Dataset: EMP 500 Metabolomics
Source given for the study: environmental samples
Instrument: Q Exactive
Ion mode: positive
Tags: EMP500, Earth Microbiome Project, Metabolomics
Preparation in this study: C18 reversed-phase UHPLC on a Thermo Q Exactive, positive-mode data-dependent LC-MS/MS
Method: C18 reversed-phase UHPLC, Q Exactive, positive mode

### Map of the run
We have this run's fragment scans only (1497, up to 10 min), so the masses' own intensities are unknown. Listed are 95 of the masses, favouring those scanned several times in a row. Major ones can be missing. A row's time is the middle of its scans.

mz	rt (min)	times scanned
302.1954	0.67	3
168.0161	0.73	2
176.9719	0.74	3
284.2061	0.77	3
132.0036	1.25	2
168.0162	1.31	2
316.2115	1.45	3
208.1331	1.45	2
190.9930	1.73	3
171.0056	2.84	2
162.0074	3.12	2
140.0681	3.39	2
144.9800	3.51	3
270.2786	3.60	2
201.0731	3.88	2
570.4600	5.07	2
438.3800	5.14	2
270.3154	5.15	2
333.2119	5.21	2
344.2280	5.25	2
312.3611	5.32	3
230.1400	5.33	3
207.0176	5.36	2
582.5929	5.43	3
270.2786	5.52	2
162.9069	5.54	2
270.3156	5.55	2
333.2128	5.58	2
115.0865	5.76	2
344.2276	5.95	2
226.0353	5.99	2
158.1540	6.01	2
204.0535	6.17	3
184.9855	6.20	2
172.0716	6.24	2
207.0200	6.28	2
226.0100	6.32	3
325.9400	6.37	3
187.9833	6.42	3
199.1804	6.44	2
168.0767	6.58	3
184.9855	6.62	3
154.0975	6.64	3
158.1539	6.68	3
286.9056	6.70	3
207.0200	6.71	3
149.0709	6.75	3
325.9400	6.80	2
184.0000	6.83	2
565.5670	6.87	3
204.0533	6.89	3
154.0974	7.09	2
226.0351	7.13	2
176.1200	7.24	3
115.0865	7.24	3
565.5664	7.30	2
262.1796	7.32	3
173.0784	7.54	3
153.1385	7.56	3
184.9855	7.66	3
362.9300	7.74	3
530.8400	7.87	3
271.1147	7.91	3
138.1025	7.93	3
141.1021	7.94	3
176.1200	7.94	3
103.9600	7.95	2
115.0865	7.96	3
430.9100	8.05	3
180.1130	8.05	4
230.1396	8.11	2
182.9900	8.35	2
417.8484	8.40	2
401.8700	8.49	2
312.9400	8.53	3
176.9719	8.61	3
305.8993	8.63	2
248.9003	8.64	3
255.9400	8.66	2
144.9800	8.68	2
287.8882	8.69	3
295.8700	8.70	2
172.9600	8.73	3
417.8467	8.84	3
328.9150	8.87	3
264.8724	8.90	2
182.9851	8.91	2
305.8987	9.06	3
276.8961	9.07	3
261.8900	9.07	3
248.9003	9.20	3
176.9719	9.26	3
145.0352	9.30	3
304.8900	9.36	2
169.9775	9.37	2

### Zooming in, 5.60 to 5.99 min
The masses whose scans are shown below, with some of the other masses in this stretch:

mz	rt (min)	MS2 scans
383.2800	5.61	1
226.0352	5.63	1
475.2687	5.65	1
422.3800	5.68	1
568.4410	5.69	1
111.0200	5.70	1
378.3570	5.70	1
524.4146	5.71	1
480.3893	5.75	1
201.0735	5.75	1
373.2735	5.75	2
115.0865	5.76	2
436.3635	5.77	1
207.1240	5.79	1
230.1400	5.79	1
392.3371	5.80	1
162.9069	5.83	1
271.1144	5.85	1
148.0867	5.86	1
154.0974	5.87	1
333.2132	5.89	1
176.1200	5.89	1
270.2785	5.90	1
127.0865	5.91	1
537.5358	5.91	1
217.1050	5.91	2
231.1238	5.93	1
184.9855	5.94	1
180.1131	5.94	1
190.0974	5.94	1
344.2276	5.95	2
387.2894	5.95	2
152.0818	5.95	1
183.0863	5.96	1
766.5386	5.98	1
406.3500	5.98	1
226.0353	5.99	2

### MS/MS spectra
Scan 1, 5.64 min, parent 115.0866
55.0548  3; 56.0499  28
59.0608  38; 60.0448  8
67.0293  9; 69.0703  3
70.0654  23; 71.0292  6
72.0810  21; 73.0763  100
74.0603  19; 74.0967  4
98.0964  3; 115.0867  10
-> Ion C5H11N2O+, likely [M+H]+ of C5H10N2O; structure open. Confidence 0.90.
Peak formulas, by exact mass:
- 56.0499 = C3H6N+ (loss of C2H5NO)
- 59.0608 = C2H7N2+ (loss of C3H4O)
- 60.0448 = C2H6NO+ (loss of C3H5N)
- 67.0293 = C3H3N2+
- 70.0654 = C4H8N+ (loss of CH3NO)
- 72.0810 = C4H10N+ (loss of HNCO)
- 73.0763 = C3H9N2+ (loss of C2H2O)
- 74.0603 = C3H8NO+ (loss of C2H3N)
- 115.0867 = precursor
Ranked candidates for C5H10N2O [M+H]+:
- N-(1-aminopropylidene)acetamide, CCC(N)=NC(C)=O (6%)
- N-ethanimidoyl-N-methylacetamide, CC(=N)N(C)C(C)=O (5%)
- none of these (89%)

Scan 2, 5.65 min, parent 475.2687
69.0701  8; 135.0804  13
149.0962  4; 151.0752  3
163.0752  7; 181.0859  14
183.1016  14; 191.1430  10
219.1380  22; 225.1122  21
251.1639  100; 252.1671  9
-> Best ion formula, uncertain: C27H39O7+. Confidence 0.75.
Peak formulas, by exact mass:
- 69.0701 = C5H9+
- 135.0804 = C9H11O+
- 163.0752 = C10H11O2+
- 181.0859 = C10H13O3+
- 183.1016 = C10H15O3+
- 191.1430 = C13H19O+
- 219.1380 = C14H19O2+
- 225.1122 = C12H17O4+
- 251.1639 = C15H23O3+

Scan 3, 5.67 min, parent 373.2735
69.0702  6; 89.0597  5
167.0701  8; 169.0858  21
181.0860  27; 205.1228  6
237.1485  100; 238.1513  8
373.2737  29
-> The ion is C24H37O3+. Confidence 0.98.
Peak formulas, by exact mass:
- 69.0702 = C5H9+
- 167.0701 = C9H11O3+
- 169.0858 = C9H13O3+
- 181.0860 = C10H13O3+
- 205.1228 = C13H17O2+
- 237.1485 = C14H21O3+
- 373.2737 = precursor

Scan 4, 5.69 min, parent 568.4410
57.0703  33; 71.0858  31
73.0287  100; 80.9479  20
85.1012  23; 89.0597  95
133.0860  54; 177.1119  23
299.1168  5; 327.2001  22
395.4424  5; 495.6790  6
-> Ion C29H62NO9+, likely [M+NH4]+ of C29H58O9; structure open. Confidence 0.98.
Peak formulas, by exact mass:
- 57.0703 = C4H9+
- 71.0858 = C5H11+
- 73.0287 = C3H5O2+
- 85.1012 = C6H13+
- 89.0597 = C4H9O2+
- 133.0860 = C6H13O3+
- 177.1119 = C8H17O4+
- 327.2001 = C14H31O8+

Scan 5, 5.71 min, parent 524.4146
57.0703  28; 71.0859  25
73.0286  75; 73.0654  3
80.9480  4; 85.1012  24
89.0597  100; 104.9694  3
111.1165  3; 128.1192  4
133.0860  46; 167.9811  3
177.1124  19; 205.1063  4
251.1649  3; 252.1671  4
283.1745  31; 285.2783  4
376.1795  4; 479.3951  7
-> Ion C27H58NO8+, likely [M+NH4]+ of C27H54O8; structure open. Confidence 0.96.
Peak formulas, by exact mass:
- 57.0703 = C4H9+
- 71.0859 = C5H11+
- 73.0286 = C3H5O2+
- 85.1012 = C6H13+
- 283.1745 = C12H27O7+
- 479.3951 = C26H55O7+ (loss of CH3NO)
Ranked candidates for C27H54O8 [M+NH4]+:
- CCCCCCCCCCCCCCOCCOCCOCCOCCOCCOCCOC=O (in silico) (14%)
- none of these (86%)

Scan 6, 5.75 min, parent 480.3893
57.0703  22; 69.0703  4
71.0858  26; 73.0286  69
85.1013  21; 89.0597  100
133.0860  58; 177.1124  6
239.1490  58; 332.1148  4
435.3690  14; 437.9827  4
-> The ion is C25H54NO7+. Confidence 0.96.
Peak formulas, by exact mass:
- 57.0703 = C4H9+
- 71.0858 = C5H11+
- 73.0286 = C3H5O2+
- 85.1013 = C6H13+
- 239.1490 = C10H23O6+
- 435.3690 = C24H51O6+ (loss of CH3NO)

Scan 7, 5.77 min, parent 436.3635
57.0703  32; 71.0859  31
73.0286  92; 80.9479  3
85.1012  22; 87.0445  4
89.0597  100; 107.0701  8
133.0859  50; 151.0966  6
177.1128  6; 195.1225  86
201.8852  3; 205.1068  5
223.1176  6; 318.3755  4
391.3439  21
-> Ion C23H50NO6+, likely [M+NH4]+ of C23H46O6; structure open. Confidence 0.90.
Peak formulas, by exact mass:
- 57.0703 = C4H9+
- 71.0859 = C5H11+
- 73.0286 = C3H5O2+
- 85.1012 = C6H13+
- 107.0701 = C4H11O3+
- 151.0966 = C6H15O4+
- 195.1225 = C8H19O5+
- 205.1068 = C9H17O5+
- 223.1176 = C9H19O6+
Ranked candidates for C23H46O6 [M+NH4]+:
- CCCCCCCCCCCCCCOCCOCCOCCOCCOC=O (in silico) (21%)
- none of these (79%)

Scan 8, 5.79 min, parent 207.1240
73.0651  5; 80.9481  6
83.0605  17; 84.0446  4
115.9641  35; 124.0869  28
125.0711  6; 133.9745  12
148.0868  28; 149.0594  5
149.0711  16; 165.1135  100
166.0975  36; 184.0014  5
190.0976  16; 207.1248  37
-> The ion is C10H15N4O+. Confidence 0.95.
Peak formulas, by exact mass:
- 73.0651 = C4H9O+
- 83.0605 = C4H7N2+
- 84.0446 = C4H6NO+
- 124.0869 = C6H10N3+ (loss of C4H5NO)
- 125.0711 = C6H9N2O+ (loss of C4H6N2)
- 148.0868 = C8H10N3+ (loss of C2H5NO)
- 149.0711 = C8H9N2O+ (loss of C2H6N2)
- 165.1135 = C8H13N4+ (loss of C2H2O)
- 166.0975 = C8H12N3O+ (loss of C2H3N)
- 190.0976 = C10H12N3O+ (loss of NH3)
- 207.1248 = precursor

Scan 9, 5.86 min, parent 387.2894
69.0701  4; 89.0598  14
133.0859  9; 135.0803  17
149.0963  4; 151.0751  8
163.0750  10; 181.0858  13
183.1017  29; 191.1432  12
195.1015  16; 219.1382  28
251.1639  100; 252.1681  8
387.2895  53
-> Ion C25H39O3+, likely [M+H]+ of C25H38O3; structure open. Confidence 0.97.
Peak formulas, by exact mass:
- 135.0803 = C9H11O+
- 149.0963 = C10H13O+
- 151.0751 = C9H11O2+
- 163.0750 = C10H11O2+
- 181.0858 = C10H13O3+
- 183.1017 = C10H15O3+
- 191.1432 = C13H19O+
- 195.1015 = C11H15O3+
- 219.1382 = C14H19O2+
- 251.1639 = C15H23O3+
- 387.2895 = precursor

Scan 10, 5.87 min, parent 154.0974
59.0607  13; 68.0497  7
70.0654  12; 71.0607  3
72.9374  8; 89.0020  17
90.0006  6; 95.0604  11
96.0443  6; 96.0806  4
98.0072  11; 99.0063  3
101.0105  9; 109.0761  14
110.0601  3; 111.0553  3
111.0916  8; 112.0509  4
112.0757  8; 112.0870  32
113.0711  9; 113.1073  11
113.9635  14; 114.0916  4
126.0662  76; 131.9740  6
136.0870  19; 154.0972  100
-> Ion C7H12N3O+, likely [M+H]+ of C7H11N3O; structure open. Confidence 0.85.
Peak formulas, by exact mass:
- 59.0607 = C2H7N2+ (loss of C5H5NO)
- 68.0497 = C4H6N+ (loss of C3H6N2O)
- 70.0654 = C4H8N+ (loss of C3H4N2O)
- 71.0607 = C3H7N2+ (loss of C4H5NO)
- 95.0604 = C5H7N2+ (loss of C2H5NO)
- 96.0443 = C5H6NO+ (loss of C2H6N2)
- 96.0806 = C6H10N+ (loss of CH2N2O)
- 109.0761 = C6H9N2+ (loss of CH3NO)
- 110.0601 = C6H8NO+ (loss of CH4N2)
- 111.0553 = C5H7N2O+ (loss of C2H5N)
- 111.0916 = C6H11N2+ (loss of HNCO)
- 112.0509 = C4H6N3O+ (loss of C3H6)
- 112.0757 = C6H10NO+ (loss of CH2N2)
- 112.0870 = C5H10N3+ (loss of C2H2O)
- 113.0711 = C5H9N2O+ (loss of C2H3N)
- 114.0916 = C6H12NO+ (loss of CN2)
- 126.0662 = C5H8N3O+ (loss of C2H4)
- 136.0870 = C7H10N3+ (loss of H2O)
- 154.0972 = precursor
Ranked candidates for C7H11N3O [M+H]+:
- N-Acetylhistamine, CC(=O)NCCc1c[nH]cn1 (23%)
- none of these (77%)

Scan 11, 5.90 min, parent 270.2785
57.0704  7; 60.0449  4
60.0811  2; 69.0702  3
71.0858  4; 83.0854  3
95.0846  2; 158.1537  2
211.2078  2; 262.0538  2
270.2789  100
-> The ion is C17H36NO+. Confidence 0.97.
Peak formulas, by exact mass:
- 57.0704 = C4H9+
- 60.0449 = C2H6NO+
- 60.0811 = C3H10N+
- 69.0702 = C5H9+
- 71.0858 = C5H11+
- 83.0854 = C6H11+
- 95.0846 = C7H11+
- 158.1537 = C9H20NO+
- 270.2789 = precursor
Ranked candidates for C17H35NO [M+H]+:
- Capsi-amide, CC(=O)NCCCCCCCCCCCCC(C)C (24%)
- none of these (76%)

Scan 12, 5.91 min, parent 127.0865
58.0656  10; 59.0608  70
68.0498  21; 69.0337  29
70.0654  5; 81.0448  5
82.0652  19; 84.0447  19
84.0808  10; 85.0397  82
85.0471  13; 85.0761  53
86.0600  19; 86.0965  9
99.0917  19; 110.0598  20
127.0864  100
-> The ion is C6H11N2O+. Confidence 1.00.
Peak formulas, by exact mass:
- 58.0656 = C3H8N+ (loss of C3H3NO)
- 59.0608 = C2H7N2+ (loss of C4H4O)
- 68.0498 = C4H6N+ (loss of C2H5NO)
- 69.0337 = C4H5O+ (loss of C2H6N2)
- 70.0654 = C4H8N+ (loss of C2H3NO)
- 81.0448 = C4H5N2+ (loss of C2H6O)
- 82.0652 = C5H8N+ (loss of CH3NO)
- 84.0447 = C4H6NO+ (loss of C2H5N)
- 84.0808 = C5H10N+ (loss of HNCO)
- 85.0397 = C3H5N2O+ (loss of C3H6)
- 85.0761 = C4H9N2+ (loss of C2H2O)
- 86.0600 = C4H8NO+ (loss of C2H3N)
- 99.0917 = C5H11N2+ (loss of CO)
- 110.0598 = C6H8NO+ (loss of NH3)
- 127.0864 = precursor

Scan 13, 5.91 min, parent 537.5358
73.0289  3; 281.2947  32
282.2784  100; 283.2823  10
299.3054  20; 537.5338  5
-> Tentatively N-[2-(hexadecanoylamino)ethyl]hexadecanamide, CCCCCCCCCCCCCCCC(=O)NCCNC(=O)CCCCCCCCCCCCCCC or a related isomer (C34H68N2O2, [M+H]+). Confidence 0.68.
Peak formulas, by exact mass:
- 281.2947 = C18H37N2+
- 282.2784 = C18H36NO+
- 299.3054 = C18H39N2O+
- 537.5338 = precursor

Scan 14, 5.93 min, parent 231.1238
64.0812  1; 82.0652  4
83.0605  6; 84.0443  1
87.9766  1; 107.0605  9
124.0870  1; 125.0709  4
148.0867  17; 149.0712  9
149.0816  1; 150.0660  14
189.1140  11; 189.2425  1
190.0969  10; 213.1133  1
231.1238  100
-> The ion is C12H15N4O+. Confidence 1.00.
Peak formulas, by exact mass:
- 82.0652 = C5H8N+
- 83.0605 = C4H7N2+
- 84.0443 = C4H6NO+
- 107.0605 = C6H7N2+
- 124.0870 = C6H10N3+
- 125.0709 = C6H9N2O+
- 148.0867 = C8H10N3+ (loss of C4H5NO)
- 149.0712 = C8H9N2O+ (loss of C4H6N2)
- 149.0816 = C7H9N4+ (loss of C5H6O)
- 150.0660 = C7H8N3O+ (loss of C5H7N)
- 189.1140 = C10H13N4+ (loss of C2H2O)
- 190.0969 = C10H12N3O+ (loss of C2H3N)
- 213.1133 = C12H13N4+ (loss of H2O)
- 231.1238 = precursor

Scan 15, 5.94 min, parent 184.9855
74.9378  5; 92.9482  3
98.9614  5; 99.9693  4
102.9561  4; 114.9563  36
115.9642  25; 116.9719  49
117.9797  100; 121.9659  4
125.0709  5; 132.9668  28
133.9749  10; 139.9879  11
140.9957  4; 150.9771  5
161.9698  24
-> Reads as inorganic or metal-containing ion. Confidence 0.80.

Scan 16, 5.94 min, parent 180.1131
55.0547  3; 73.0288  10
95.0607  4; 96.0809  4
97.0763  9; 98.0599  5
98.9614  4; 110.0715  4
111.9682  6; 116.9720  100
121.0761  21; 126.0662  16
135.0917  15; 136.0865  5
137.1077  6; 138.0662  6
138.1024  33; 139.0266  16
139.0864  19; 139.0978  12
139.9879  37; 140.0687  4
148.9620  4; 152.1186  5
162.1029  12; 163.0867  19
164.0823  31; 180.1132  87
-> Ion C9H14N3O+, likely [M+H]+ of C9H13N3O; structure open.

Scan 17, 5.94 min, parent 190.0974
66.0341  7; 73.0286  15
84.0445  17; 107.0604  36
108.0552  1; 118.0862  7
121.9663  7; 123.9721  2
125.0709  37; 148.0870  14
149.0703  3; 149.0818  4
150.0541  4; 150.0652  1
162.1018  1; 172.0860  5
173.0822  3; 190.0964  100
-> Ion C10H12N3O+, likely [M+H]+ of C10H11N3O; structure open. Confidence 0.71.
Peak formulas, by exact mass:
- 66.0341 = C4H4N+
- 84.0445 = C4H6NO+
- 107.0604 = C6H7N2+ (loss of C4H5NO)
- 125.0709 = C6H9N2O+ (loss of C4H3N)
- 148.0870 = C8H10N3+ (loss of C2H2O)
- 149.0703 = C8H9N2O+ (loss of C2H3N)
- 172.0860 = C10H10N3+ (loss of H2O)
- 190.0964 = precursor
Ranked candidates for C10H11N3O [M+H]+:
- Cc1cc(C)n2c(=O)cc(C)nc2n1 (in silico) (12%)
- none of these (88%)

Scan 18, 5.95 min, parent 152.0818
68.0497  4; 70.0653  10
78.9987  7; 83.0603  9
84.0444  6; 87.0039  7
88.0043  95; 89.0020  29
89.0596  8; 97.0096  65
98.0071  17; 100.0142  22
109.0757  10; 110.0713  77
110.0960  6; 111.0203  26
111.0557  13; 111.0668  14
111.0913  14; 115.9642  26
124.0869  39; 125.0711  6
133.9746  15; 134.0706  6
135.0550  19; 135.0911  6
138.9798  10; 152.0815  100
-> Best ion formula, uncertain: C7H10N3O+.

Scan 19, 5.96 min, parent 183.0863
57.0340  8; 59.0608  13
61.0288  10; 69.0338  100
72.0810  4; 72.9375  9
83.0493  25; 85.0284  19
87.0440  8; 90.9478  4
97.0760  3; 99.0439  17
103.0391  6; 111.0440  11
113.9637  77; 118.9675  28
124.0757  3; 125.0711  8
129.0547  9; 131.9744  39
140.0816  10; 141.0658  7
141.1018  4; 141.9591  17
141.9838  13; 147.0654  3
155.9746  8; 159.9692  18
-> Ion C6H15O6+, likely [M+H]+ of C6H14O6; structure open. Much of the strong signal is not assigned to this ion.

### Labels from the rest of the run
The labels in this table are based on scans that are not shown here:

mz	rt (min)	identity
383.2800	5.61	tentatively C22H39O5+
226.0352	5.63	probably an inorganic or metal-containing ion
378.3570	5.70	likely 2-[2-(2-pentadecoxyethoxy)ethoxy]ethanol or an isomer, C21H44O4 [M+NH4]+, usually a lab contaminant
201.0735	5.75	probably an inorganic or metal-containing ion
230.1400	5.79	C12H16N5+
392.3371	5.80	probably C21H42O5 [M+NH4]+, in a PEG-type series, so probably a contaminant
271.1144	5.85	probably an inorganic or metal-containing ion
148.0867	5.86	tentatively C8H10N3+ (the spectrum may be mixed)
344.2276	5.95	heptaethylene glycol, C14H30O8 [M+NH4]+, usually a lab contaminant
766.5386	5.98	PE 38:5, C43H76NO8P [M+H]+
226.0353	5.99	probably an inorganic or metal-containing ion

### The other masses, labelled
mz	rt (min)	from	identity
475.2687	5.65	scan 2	tentatively C27H39O7+
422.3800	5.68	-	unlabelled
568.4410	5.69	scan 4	probably C29H58O9 [M+NH4]+, in a PEG-type series, so probably a contaminant
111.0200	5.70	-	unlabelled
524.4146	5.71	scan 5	probably C27H54O8 [M+NH4]+, in a PEG-type series, so probably a contaminant
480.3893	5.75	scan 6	C25H54NO7+, in a PEG-type series, so probably a contaminant
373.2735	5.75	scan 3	C24H37O3+
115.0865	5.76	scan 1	probably C5H10N2O [M+H]+
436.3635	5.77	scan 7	probably C23H46O6 [M+NH4]+, in a PEG-type series, so probably a contaminant
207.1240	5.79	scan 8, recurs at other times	C10H15N4O+ (perhaps background, or a peak's tail)
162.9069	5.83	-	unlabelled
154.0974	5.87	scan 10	probably C7H11N3O [M+H]+
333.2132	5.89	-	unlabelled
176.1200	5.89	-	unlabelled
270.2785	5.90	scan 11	C17H36NO+
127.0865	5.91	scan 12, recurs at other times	C6H11N2O+ (perhaps background, or a peak's tail)
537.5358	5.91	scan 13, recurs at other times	tentatively N-[2-(hexadecanoylamino)ethyl]hexadecanamide or an isomer, C34H68N2O2 [M+H]+, usually a lab contaminant (perhaps background, or a peak's tail)
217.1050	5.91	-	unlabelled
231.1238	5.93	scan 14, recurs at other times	C12H15N4O+ (perhaps background, or a peak's tail)
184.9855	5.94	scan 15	probably an inorganic or metal-containing ion
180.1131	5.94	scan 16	probably C9H13N3O [M+H]+
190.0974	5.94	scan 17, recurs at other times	probably C10H11N3O [M+H]+ (perhaps background, or a peak's tail)
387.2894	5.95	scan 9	probably C25H38O3 [M+H]+
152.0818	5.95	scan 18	tentatively C7H10N3O+
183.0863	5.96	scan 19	probably C6H14O6 [M+H]+ (the spectrum may be mixed)
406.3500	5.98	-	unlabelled